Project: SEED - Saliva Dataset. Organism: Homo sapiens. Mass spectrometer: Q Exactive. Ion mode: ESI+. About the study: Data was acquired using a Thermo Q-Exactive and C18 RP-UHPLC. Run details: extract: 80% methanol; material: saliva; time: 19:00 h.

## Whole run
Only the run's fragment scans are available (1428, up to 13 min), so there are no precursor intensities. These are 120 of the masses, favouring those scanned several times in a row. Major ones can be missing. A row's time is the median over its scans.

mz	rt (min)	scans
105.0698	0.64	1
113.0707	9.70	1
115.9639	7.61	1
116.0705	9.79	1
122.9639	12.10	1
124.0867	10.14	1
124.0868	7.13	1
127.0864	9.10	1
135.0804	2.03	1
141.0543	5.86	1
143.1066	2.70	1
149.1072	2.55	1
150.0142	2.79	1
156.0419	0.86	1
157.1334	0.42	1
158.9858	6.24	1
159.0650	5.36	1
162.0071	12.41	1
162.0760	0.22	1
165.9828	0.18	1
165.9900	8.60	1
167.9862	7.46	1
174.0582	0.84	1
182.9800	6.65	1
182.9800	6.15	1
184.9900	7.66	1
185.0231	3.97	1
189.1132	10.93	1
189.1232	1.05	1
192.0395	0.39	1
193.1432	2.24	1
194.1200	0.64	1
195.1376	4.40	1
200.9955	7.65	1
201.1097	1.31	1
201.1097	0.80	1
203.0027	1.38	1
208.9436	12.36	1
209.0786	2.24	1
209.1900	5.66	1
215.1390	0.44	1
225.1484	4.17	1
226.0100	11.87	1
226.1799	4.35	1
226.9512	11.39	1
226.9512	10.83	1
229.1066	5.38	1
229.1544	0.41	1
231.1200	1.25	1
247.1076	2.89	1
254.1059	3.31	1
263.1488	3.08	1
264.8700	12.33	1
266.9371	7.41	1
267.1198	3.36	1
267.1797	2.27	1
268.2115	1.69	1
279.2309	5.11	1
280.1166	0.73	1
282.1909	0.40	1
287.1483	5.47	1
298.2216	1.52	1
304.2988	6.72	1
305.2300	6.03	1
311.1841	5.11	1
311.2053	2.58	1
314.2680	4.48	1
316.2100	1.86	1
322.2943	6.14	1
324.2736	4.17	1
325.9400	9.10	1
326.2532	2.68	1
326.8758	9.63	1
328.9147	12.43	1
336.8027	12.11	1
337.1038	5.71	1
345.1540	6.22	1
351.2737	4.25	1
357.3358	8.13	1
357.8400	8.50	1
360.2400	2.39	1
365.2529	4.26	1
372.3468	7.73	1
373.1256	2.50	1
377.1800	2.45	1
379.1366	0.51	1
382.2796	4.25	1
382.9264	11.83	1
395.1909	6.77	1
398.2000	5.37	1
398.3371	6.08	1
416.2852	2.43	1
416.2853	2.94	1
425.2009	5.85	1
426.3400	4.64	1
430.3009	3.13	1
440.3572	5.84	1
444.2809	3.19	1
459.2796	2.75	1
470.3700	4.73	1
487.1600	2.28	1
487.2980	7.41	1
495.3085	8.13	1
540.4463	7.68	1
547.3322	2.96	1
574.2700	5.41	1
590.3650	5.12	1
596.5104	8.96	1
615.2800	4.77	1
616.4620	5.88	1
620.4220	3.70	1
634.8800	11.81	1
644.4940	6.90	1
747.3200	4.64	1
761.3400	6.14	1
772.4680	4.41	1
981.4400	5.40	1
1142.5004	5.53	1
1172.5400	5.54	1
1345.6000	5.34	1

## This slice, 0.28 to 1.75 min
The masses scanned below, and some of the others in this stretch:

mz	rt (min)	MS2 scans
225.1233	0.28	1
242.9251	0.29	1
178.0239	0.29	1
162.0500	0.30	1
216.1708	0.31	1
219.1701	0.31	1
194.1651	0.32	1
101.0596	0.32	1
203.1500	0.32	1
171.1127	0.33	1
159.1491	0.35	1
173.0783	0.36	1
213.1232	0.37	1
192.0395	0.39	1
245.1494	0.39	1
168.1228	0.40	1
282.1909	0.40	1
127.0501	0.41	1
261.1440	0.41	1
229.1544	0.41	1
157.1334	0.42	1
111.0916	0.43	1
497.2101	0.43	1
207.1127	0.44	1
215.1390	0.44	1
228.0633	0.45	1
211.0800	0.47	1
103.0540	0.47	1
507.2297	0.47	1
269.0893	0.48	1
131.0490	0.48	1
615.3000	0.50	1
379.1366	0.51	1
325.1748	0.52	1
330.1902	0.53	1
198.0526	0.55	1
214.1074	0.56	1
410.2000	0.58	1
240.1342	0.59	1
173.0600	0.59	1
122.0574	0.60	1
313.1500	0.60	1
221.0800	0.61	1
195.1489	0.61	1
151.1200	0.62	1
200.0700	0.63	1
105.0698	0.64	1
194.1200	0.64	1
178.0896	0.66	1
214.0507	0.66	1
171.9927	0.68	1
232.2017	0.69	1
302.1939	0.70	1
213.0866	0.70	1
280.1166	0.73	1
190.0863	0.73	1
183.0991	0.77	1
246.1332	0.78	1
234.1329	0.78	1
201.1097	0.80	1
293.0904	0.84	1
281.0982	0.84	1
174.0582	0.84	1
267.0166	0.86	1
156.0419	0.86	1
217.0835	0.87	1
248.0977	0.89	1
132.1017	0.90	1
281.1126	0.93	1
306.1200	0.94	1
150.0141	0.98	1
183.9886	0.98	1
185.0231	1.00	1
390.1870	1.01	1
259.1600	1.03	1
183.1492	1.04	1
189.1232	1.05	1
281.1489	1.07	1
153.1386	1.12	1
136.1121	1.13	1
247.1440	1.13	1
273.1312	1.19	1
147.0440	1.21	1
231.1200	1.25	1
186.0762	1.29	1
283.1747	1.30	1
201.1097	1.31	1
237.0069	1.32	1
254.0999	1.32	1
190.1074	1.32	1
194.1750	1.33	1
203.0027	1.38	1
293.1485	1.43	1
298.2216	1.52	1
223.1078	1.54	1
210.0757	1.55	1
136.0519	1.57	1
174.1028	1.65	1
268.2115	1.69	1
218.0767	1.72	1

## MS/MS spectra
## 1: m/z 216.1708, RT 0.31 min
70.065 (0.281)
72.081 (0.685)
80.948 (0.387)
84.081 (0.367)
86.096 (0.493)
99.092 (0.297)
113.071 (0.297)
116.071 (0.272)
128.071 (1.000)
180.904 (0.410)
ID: Best ion formula, uncertain: C10H22N3O2+. (p = 0.63).
Assigned peaks: m/z 128.071 C6H10NO2+ (loss of C4H12N2); m/z 116.071 C5H10NO2+; m/z 113.071 C5H9N2O+; m/z 99.092 C5H11N2+; m/z 86.096 C5H12N+; m/z 84.081 C5H10N+; m/z 72.081 C4H10N+; m/z 70.065 C4H8N+

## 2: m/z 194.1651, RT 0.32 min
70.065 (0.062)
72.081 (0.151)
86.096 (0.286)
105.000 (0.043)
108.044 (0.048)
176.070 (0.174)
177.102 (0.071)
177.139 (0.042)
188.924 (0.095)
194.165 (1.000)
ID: C11H20N3+; most likely C11H19N3 as [M+H]+. No structure assigned. (p = 0.74).
Assigned peaks: m/z 194.165 C11H20N3+ precursor; m/z 177.139 C11H17N2+ (loss of NH3); m/z 86.096 C5H12N+; m/z 72.081 C4H10N+; m/z 70.065 C4H8N+

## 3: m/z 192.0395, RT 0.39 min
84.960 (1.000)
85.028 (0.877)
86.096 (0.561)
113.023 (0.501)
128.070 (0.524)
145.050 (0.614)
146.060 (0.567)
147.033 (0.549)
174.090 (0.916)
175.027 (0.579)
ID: By mass alone: 113.023 C5H5O3+, 85.028 C4H5O2+.

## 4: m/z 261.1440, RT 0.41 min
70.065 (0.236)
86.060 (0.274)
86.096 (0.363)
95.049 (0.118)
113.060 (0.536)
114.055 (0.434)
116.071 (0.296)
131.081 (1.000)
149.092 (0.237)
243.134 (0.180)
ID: Likely CC(=CC(=O)N(O)CCCC(N)C(=O)O)CCO (C11H20N2O5, [M+H]+). (p = 0.76). Class: Carboxylic acids and derivatives.
Assigned peaks: m/z 243.134 C11H19N2O4+ (loss of H2O); m/z 149.092 C5H13N2O3+ (piece *N(O)CCCC(N)C(=O)O); m/z 131.081 C5H11N2O2+; m/z 116.071 C5H10NO2+ (piece *CCCC(N)C(=O)O); m/z 114.055 C5H8NO2+; m/z 113.060 C6H9O2+ (piece *C(=O)C=C(C)CCO); m/z 95.049 C6H7O+; m/z 86.096 C5H12N+; m/z 86.060 C4H8NO+; m/z 70.065 C4H8N+
Ranked candidates for C11H20N2O5 [M+H]+: CC(=CC(=O)N(O)CCCC(N)C(=O)O)CCO, p=0.76; none of these, p=0.24

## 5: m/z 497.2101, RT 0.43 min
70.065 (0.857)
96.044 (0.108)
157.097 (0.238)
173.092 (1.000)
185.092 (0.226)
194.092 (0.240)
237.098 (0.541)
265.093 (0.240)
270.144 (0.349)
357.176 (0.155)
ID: By mass alone: 173.092 C7H13N2O3+, 157.097 C7H13N2O2+, 96.044 C5H6NO+, 70.065 C4H8N+. Commonly read as 70.065 (proline immonium), though other structures fit. Ranked ion formulas (unconfirmed): C18H33N4O12+ 0.08.

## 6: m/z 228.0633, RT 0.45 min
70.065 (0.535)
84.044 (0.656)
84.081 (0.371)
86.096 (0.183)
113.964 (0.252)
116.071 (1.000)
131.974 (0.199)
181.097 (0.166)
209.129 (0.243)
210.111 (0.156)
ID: Best ion formula, uncertain: C8H15KNO4+. Another ion of the same compound would help confirm this. (p = 0.68).
Assigned peaks: m/z 116.071 C5H10NO2+; m/z 86.096 C5H12N+; m/z 84.081 C5H10N+; m/z 84.044 C4H6NO+; m/z 70.065 C4H8N+

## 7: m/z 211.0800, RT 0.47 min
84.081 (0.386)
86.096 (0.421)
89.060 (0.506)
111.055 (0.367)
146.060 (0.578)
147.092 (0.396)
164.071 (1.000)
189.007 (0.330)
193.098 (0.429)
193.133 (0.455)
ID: By mass alone: 111.055 C5H7N2O+, 89.060 C4H9O2+. Commonly read as 89.060 (polyethylene glycol unit), though other structures fit.

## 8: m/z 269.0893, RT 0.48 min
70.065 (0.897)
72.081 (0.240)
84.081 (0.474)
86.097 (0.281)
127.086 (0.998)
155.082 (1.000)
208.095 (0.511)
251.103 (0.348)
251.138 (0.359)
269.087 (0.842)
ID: By mass alone: 155.082 C7H11N2O2+, 127.086 C6H11N2O+, 86.097 C5H12N+, 84.081 C5H10N+, 72.081 C4H10N+, 70.065 C4H8N+. Commonly read as 86.097 (leucine or isoleucine immonium), 84.081 (lysine or pipecolate immonium), 70.065 (proline immonium), though other structures fit.

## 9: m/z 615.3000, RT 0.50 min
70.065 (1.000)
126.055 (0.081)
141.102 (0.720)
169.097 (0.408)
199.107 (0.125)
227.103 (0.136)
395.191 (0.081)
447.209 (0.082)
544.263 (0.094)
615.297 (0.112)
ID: By mass alone: 169.097 C8H13N2O2+, 141.102 C7H13N2O+, 126.055 C6H8NO2+, 70.065 C4H8N+. Commonly read as 70.065 (proline immonium), though other structures fit.

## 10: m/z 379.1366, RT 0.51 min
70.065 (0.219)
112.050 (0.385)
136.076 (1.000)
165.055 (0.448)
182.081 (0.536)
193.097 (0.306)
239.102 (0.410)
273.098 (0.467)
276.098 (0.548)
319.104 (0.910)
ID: By mass alone: 136.076 C8H10NO+, 112.050 C4H6N3O+, 70.065 C4H8N+. Commonly read as 136.076 (tyrosine immonium), 70.065 (proline immonium), though other structures fit. Ranked ion formulas (unconfirmed): C15H19N6O6+ 0.17.

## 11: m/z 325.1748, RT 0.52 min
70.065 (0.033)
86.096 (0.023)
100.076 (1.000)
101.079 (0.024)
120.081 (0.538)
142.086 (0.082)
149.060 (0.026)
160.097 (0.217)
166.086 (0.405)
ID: Ranked ion formulas (unconfirmed): C16H25N2O5+ 0.72. The first would be C16H24N2O5 as [M+H]+. Under C16H25N2O5+: fragments: 166.086 C9H12NO2+, 160.097 C7H14NO3+, 142.086 C7H12NO2+, 120.081 C8H10N+, 100.076 C5H10NO+.

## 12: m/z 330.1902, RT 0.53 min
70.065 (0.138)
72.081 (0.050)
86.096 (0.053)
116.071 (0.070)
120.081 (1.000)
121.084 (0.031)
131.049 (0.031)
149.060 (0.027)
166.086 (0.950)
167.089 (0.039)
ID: Ranked ion formulas (unconfirmed): C16H28NO6+ 0.70. Under C16H28NO6+: assigned ions: 166.086 C9H12NO2+, 120.081 C8H10N+, 116.071 C5H10NO2+, 86.096 C5H12N+, 72.081 C4H10N+, 70.065 C4H8N+.

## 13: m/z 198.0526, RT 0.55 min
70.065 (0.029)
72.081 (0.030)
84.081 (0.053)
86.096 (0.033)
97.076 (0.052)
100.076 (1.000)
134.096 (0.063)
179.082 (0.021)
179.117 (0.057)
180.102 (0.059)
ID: Best ion formula, uncertain: C5H13NO5P+. (p = 0.61).
Assigned peaks: m/z 100.076 C5H10NO+ (loss of H3PO4); m/z 84.081 C5H10N+

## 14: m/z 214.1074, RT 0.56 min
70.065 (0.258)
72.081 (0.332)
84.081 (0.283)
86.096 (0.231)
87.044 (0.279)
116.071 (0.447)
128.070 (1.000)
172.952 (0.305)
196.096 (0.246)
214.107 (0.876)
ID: C10H16NO4+; most likely C10H15NO4 as [M+H]+. No structure assigned. (p = 0.72).
Assigned peaks: m/z 214.107 C10H16NO4+ precursor; m/z 196.096 C10H14NO3+ (loss of H2O); m/z 128.070 C6H10NO2+ (loss of C4H6O2); m/z 116.071 C5H10NO2+ (loss of C5H6O2); m/z 87.044 C4H7O2+; m/z 86.096 C5H12N+; m/z 84.081 C5H10N+; m/z 72.081 C4H10N+; m/z 70.065 C4H8N+
Ranked candidates for C10H15NO4 [M+H]+: 3-[[(2-oxooxolan-3-yl)methylamino]methyl]oxolan-2-one, O=C1OCCC1CNCC1CCOC1=O, p=0.10; none of these, p=0.90

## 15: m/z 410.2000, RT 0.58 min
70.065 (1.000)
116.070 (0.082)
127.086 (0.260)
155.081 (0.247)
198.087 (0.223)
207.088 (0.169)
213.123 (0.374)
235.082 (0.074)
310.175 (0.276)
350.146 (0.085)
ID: By mass alone: 155.081 C7H11N2O2+, 127.086 C6H11N2O+, 116.070 C5H10NO2+, 70.065 C4H8N+. Commonly read as 70.065 (proline immonium), though other structures fit.

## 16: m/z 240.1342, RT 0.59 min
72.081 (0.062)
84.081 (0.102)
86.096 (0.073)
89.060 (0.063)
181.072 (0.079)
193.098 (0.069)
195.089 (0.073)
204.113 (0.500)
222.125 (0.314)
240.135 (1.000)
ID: C11H18N3O3+; most likely C11H17N3O3 as [M+H]+. No structure assigned. (p = 0.75).
Assigned peaks: m/z 240.135 C11H18N3O3+ precursor; m/z 204.113 C11H14N3O+ (loss of 2 H2O); m/z 195.089 C10H13NO3+•; m/z 193.098 C10H13N2O2+ (loss of CH5NO); m/z 86.096 C5H12N+; m/z 84.081 C5H10N+; m/z 72.081 C4H10N+
Ranked candidates for C11H17N3O3 [M+H]+: CC12CC3C4NC(=N)NC3(C)C(O)(CC1O4)O2, p=0.13; CC12CC3=CNC(=N)NC3(C)C(O)(CC1O)O2, p=0.12; CC12CC3CNC(=N)NC3(C)C(O)(CC1=O)O2, p=0.06; none of these, p=0.69

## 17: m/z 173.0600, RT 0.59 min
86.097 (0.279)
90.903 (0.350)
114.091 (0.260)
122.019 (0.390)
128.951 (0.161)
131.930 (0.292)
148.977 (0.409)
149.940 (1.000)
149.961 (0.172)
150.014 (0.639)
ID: Unassigned.

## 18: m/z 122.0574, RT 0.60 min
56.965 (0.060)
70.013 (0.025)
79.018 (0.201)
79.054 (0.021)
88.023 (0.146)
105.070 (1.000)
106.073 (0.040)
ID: No confident match or formula.

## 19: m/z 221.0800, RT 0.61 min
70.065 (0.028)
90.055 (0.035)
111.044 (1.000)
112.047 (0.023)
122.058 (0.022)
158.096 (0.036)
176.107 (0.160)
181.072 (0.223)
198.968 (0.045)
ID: Best ion formula, uncertain: C12H13O4+. Possibly formed in the source. (p = 0.87).
Assigned peaks: m/z 111.044 C6H7O2+

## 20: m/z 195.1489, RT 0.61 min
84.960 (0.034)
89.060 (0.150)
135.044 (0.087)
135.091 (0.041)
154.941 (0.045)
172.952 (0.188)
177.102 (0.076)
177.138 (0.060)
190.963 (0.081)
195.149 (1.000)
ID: Ion formula C11H19N2O+; adduct and structure open. Another ion of the same compound would help confirm this.

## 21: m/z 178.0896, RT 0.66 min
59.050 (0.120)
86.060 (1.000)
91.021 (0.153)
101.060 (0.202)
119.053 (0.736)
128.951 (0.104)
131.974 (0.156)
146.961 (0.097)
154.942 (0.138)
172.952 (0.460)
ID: C7H16NO2S+; most likely C7H15NO2S as [M+H]+. No structure assigned. (p = 0.83).
Assigned peaks: m/z 119.053 C5H11OS+ (loss of C2H5NO); m/z 101.060 C5H9O2+ (loss of C2H7NS); m/z 91.021 C3H7OS+ (loss of C4H9NO); m/z 86.060 C4H8NO+ (loss of C3H8OS); m/z 59.050 C3H7O+

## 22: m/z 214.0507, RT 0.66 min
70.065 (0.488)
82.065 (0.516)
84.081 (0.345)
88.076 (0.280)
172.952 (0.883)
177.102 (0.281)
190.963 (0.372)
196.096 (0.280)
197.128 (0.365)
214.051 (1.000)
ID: Best ion formula, uncertain: C7H13NNaO3S+. This spectrum alone may not be enough to confirm it.

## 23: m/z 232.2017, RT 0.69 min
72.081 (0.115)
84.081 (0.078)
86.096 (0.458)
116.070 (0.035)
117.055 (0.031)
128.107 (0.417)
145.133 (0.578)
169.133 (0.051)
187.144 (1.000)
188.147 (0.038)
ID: C11H26N3O2+; most likely C11H22N2O2 as [M+NH4]+. No structure assigned. (p = 0.89).
Assigned peaks: m/z 187.144 C9H19N2O2+ (loss of C2H7N); m/z 169.133 C9H17N2O+; m/z 145.133 C7H17N2O+ (loss of C4H9NO); m/z 128.107 C7H14NO+; m/z 86.096 C5H12N+; m/z 84.081 C5H10N+; m/z 72.081 C4H10N+

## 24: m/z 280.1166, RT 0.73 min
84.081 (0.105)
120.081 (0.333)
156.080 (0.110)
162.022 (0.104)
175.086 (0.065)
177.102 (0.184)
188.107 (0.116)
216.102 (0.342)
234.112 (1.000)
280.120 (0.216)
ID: C14H18NO5+; most likely C14H17NO5 as [M+H]+. No structure assigned. (p = 0.73).
Assigned peaks: m/z 280.120 C14H18NO5+ precursor; m/z 234.112 C13H16NO3+ (loss of CH2O2); m/z 216.102 C13H14NO2+ (loss of CH2O2 + H2O); m/z 188.107 C12H14NO+ (loss of C2H4O4); m/z 156.080 C11H10N+; m/z 120.081 C8H10N+; m/z 84.081 C5H10N+

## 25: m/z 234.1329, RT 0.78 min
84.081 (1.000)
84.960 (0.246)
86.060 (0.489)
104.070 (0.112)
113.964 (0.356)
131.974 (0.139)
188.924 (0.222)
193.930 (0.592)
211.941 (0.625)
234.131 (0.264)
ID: By mass alone: 104.070 C4H10NO2+, 86.060 C4H8NO+, 84.081 C5H10N+. Commonly read as 84.081 (lysine or pipecolate immonium), though other structures fit.

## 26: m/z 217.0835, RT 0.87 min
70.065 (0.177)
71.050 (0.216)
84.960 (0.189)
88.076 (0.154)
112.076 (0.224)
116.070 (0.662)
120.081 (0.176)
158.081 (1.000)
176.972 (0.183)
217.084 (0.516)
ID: By mass alone: 158.081 C7H12NO3+, 116.070 C5H10NO2+, 112.076 C6H10NO+, 88.076 C4H10NO+, 71.050 C4H7O+, 70.065 C4H8N+. Commonly read as 70.065 (proline immonium), though other structures fit.

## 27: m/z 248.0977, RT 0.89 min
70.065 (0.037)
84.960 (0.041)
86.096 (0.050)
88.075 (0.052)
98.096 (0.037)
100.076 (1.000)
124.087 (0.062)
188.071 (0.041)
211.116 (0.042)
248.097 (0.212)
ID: Not annotated.

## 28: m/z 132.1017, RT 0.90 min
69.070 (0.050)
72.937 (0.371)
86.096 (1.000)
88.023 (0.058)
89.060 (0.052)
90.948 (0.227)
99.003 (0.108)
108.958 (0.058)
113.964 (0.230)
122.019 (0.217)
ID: C6H14NO2+; most likely C6H13NO2 as [M+H]+. No structure assigned. Some main peaks are unassigned, so the spectrum may be mixed.

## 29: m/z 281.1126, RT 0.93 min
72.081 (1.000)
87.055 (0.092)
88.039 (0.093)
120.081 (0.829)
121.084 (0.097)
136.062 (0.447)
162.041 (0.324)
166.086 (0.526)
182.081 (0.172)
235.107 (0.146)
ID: Likely Asp-Phe, NC(CC(=O)O)C(=O)NC(Cc1ccccc1)C(=O)O or a close isomer (C13H16N2O5, [M+H]+). (p = 0.83).
Assigned peaks: m/z 235.107 C12H15N2O3+ (loss of CH2O2); m/z 182.081 C9H12NO3+ (loss of C4H5NO2); m/z 166.086 C9H12NO2+; m/z 120.081 C8H10N+; m/z 88.039 C3H6NO2+; m/z 87.055 C3H7N2O+; m/z 72.081 C4H10N+

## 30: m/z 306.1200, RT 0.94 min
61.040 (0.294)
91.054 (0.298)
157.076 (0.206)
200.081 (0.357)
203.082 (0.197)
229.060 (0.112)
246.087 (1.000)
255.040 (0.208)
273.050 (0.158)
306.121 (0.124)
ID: By mass alone: 157.076 C10H9N2+, 91.054 C7H7+. Commonly read as 91.054 (benzyl or tropylium), though other structures fit.

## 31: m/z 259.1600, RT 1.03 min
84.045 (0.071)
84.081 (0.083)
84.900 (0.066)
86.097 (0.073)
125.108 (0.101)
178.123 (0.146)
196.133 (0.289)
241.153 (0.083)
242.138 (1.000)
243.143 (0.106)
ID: By mass alone: 86.097 C5H12N+, 84.081 C5H10N+, 84.045 C4H6NO+.

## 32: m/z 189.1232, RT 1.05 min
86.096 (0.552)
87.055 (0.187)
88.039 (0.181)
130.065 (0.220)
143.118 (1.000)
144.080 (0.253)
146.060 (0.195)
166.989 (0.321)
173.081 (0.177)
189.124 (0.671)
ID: C8H17N2O3+; most likely C8H16N2O3 as [M+H]+. No structure assigned. (p = 0.83). Class: Carboxylic acids and derivatives.
Assigned peaks: m/z 189.124 C8H17N2O3+ precursor; m/z 143.118 C7H15N2O+ (loss of CH2O2); m/z 88.039 C3H6NO2+; m/z 87.055 C3H7N2O+; m/z 86.096 C5H12N+

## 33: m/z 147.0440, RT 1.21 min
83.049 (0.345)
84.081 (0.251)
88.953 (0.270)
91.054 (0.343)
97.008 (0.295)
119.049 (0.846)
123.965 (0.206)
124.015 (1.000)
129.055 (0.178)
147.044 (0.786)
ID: Neutral losses: CO to 119.049. By mass alone: 91.054 C7H7+, 84.081 C5H10N+, 83.049 C5H7O+. Commonly read as 91.054 (benzyl or tropylium), 84.081 (lysine or pipecolate immonium), though other structures fit.

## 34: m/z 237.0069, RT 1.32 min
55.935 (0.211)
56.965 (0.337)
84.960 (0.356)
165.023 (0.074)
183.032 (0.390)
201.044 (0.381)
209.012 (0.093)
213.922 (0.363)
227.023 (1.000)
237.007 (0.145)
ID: Reads as calcium adduct ion (CaC9H9O5+). (p = 0.50)

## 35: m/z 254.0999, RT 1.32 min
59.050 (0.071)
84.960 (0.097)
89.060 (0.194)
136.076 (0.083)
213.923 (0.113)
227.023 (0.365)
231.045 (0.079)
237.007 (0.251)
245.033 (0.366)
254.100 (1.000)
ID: By mass alone: 89.060 C4H9O2+, 59.050 C3H7O+. Commonly read as 89.060 (polyethylene glycol unit), though other structures fit.

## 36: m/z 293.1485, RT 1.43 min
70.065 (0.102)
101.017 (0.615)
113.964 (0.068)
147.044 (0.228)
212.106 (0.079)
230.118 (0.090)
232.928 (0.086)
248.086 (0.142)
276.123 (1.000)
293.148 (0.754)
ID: Neutral losses: NH3 to 276.123. By mass alone: 70.065 C4H8N+.

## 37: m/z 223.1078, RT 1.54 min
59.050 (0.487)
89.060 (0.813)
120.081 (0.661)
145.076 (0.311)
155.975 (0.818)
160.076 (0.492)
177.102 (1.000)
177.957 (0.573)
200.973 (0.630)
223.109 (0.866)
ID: Neutral losses: CH2O2 to 177.102. By mass alone: 145.076 C9H9N2+, 120.081 C8H10N+, 89.060 C4H9O2+, 59.050 C3H7O+. Commonly read as 120.081 (phenylalanine immonium), 89.060 (polyethylene glycol unit), though other structures fit.

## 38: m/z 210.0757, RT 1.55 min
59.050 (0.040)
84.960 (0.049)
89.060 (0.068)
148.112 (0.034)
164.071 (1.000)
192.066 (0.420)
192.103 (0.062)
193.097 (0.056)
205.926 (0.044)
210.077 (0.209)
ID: C10H12NO4+; most likely C10H11NO4 as [M+H]+. No structure assigned. (p = 0.88).
Assigned peaks: m/z 210.077 C10H12NO4+ precursor; m/z 192.066 C10H10NO3+ (loss of H2O); m/z 164.071 C9H10NO2+ (loss of CH2O2); m/z 89.060 C4H9O2+; m/z 59.050 C3H7O+

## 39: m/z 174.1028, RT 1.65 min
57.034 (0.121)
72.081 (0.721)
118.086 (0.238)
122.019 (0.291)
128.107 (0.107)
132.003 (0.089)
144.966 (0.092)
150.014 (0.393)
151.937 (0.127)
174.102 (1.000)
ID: By mass alone: 72.081 C4H10N+.

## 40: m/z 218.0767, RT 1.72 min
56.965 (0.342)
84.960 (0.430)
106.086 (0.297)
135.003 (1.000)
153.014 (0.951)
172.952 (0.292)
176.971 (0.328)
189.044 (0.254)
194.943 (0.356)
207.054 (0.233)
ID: No confident match or formula.

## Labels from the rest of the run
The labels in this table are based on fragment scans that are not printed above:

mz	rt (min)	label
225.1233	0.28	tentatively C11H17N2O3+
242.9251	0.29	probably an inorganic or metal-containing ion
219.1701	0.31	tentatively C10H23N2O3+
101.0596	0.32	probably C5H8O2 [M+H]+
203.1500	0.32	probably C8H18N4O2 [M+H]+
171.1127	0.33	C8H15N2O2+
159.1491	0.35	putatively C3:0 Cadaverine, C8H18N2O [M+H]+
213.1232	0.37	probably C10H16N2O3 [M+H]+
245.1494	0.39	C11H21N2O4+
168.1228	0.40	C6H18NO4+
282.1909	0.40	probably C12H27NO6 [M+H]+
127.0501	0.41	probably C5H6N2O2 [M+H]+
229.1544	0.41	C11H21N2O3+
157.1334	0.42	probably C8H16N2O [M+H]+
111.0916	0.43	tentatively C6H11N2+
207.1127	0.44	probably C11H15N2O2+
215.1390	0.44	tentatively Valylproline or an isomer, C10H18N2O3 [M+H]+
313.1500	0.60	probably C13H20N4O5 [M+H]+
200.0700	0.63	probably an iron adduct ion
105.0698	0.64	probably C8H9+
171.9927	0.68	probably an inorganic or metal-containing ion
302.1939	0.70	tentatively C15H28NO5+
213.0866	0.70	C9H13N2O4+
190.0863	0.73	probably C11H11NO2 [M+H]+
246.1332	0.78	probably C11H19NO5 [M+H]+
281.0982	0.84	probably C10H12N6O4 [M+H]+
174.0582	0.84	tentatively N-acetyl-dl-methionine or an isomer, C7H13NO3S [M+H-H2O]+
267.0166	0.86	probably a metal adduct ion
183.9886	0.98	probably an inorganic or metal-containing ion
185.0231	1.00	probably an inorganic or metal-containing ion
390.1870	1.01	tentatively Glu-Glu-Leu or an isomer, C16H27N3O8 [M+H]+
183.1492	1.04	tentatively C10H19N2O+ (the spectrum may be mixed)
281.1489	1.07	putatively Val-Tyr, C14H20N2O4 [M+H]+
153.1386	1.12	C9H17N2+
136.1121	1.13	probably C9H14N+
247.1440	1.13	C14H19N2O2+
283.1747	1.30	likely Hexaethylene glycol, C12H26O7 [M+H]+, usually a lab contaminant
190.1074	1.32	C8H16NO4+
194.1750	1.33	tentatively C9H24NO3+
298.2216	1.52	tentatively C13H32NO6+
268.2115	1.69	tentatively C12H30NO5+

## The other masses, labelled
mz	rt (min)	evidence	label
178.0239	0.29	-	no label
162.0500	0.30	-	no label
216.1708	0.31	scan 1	tentatively C10H22N3O2+
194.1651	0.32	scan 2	probably C11H19N3 [M+H]+
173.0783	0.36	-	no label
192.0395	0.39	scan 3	no label
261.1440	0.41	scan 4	likely CC(=CC(=O)N(O)CCCC(N)C(=O)O)CCO, C11H20N2O5 [M+H]+
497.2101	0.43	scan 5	no label
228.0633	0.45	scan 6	tentatively C8H15KNO4+
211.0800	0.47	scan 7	no label
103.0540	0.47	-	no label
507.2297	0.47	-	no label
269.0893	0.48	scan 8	no label
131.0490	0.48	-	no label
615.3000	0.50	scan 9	no label
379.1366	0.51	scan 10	no label
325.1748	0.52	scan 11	no label
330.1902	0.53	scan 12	no label
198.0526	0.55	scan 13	tentatively C5H13NO5P+
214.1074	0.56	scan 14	probably C10H15NO4 [M+H]+
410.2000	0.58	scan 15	no label
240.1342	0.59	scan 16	probably C11H17N3O3 [M+H]+
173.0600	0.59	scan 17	no label
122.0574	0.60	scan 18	no label
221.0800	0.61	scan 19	tentatively C12H13O4+
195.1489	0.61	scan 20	probably C11H19N2O+
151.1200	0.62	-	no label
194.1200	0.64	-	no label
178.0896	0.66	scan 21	probably C7H15NO2S [M+H]+
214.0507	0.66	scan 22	tentatively C7H13NNaO3S+
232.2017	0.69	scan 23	probably C11H22N2O2 [M+NH4]+
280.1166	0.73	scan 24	probably C14H17NO5 [M+H]+
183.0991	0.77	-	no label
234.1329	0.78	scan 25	no label
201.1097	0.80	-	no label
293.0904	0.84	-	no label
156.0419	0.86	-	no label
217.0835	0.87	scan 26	no label
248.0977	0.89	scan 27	no label
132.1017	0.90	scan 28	probably C6H13NO2 [M+H]+ (the spectrum may be mixed)
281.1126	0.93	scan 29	likely Asp-Phe or an isomer, C13H16N2O5 [M+H]+
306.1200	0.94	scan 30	no label
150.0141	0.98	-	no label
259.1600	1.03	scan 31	no label
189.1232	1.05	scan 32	probably C8H16N2O3 [M+H]+
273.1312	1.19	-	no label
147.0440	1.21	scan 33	no label
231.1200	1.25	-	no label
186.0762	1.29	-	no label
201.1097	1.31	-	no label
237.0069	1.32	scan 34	probably a calcium adduct ion
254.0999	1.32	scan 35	no label
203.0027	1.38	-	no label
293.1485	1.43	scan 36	no label
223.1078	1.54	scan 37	no label
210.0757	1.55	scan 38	probably C10H11NO4 [M+H]+
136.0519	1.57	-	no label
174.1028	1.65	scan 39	no label
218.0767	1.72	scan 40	no label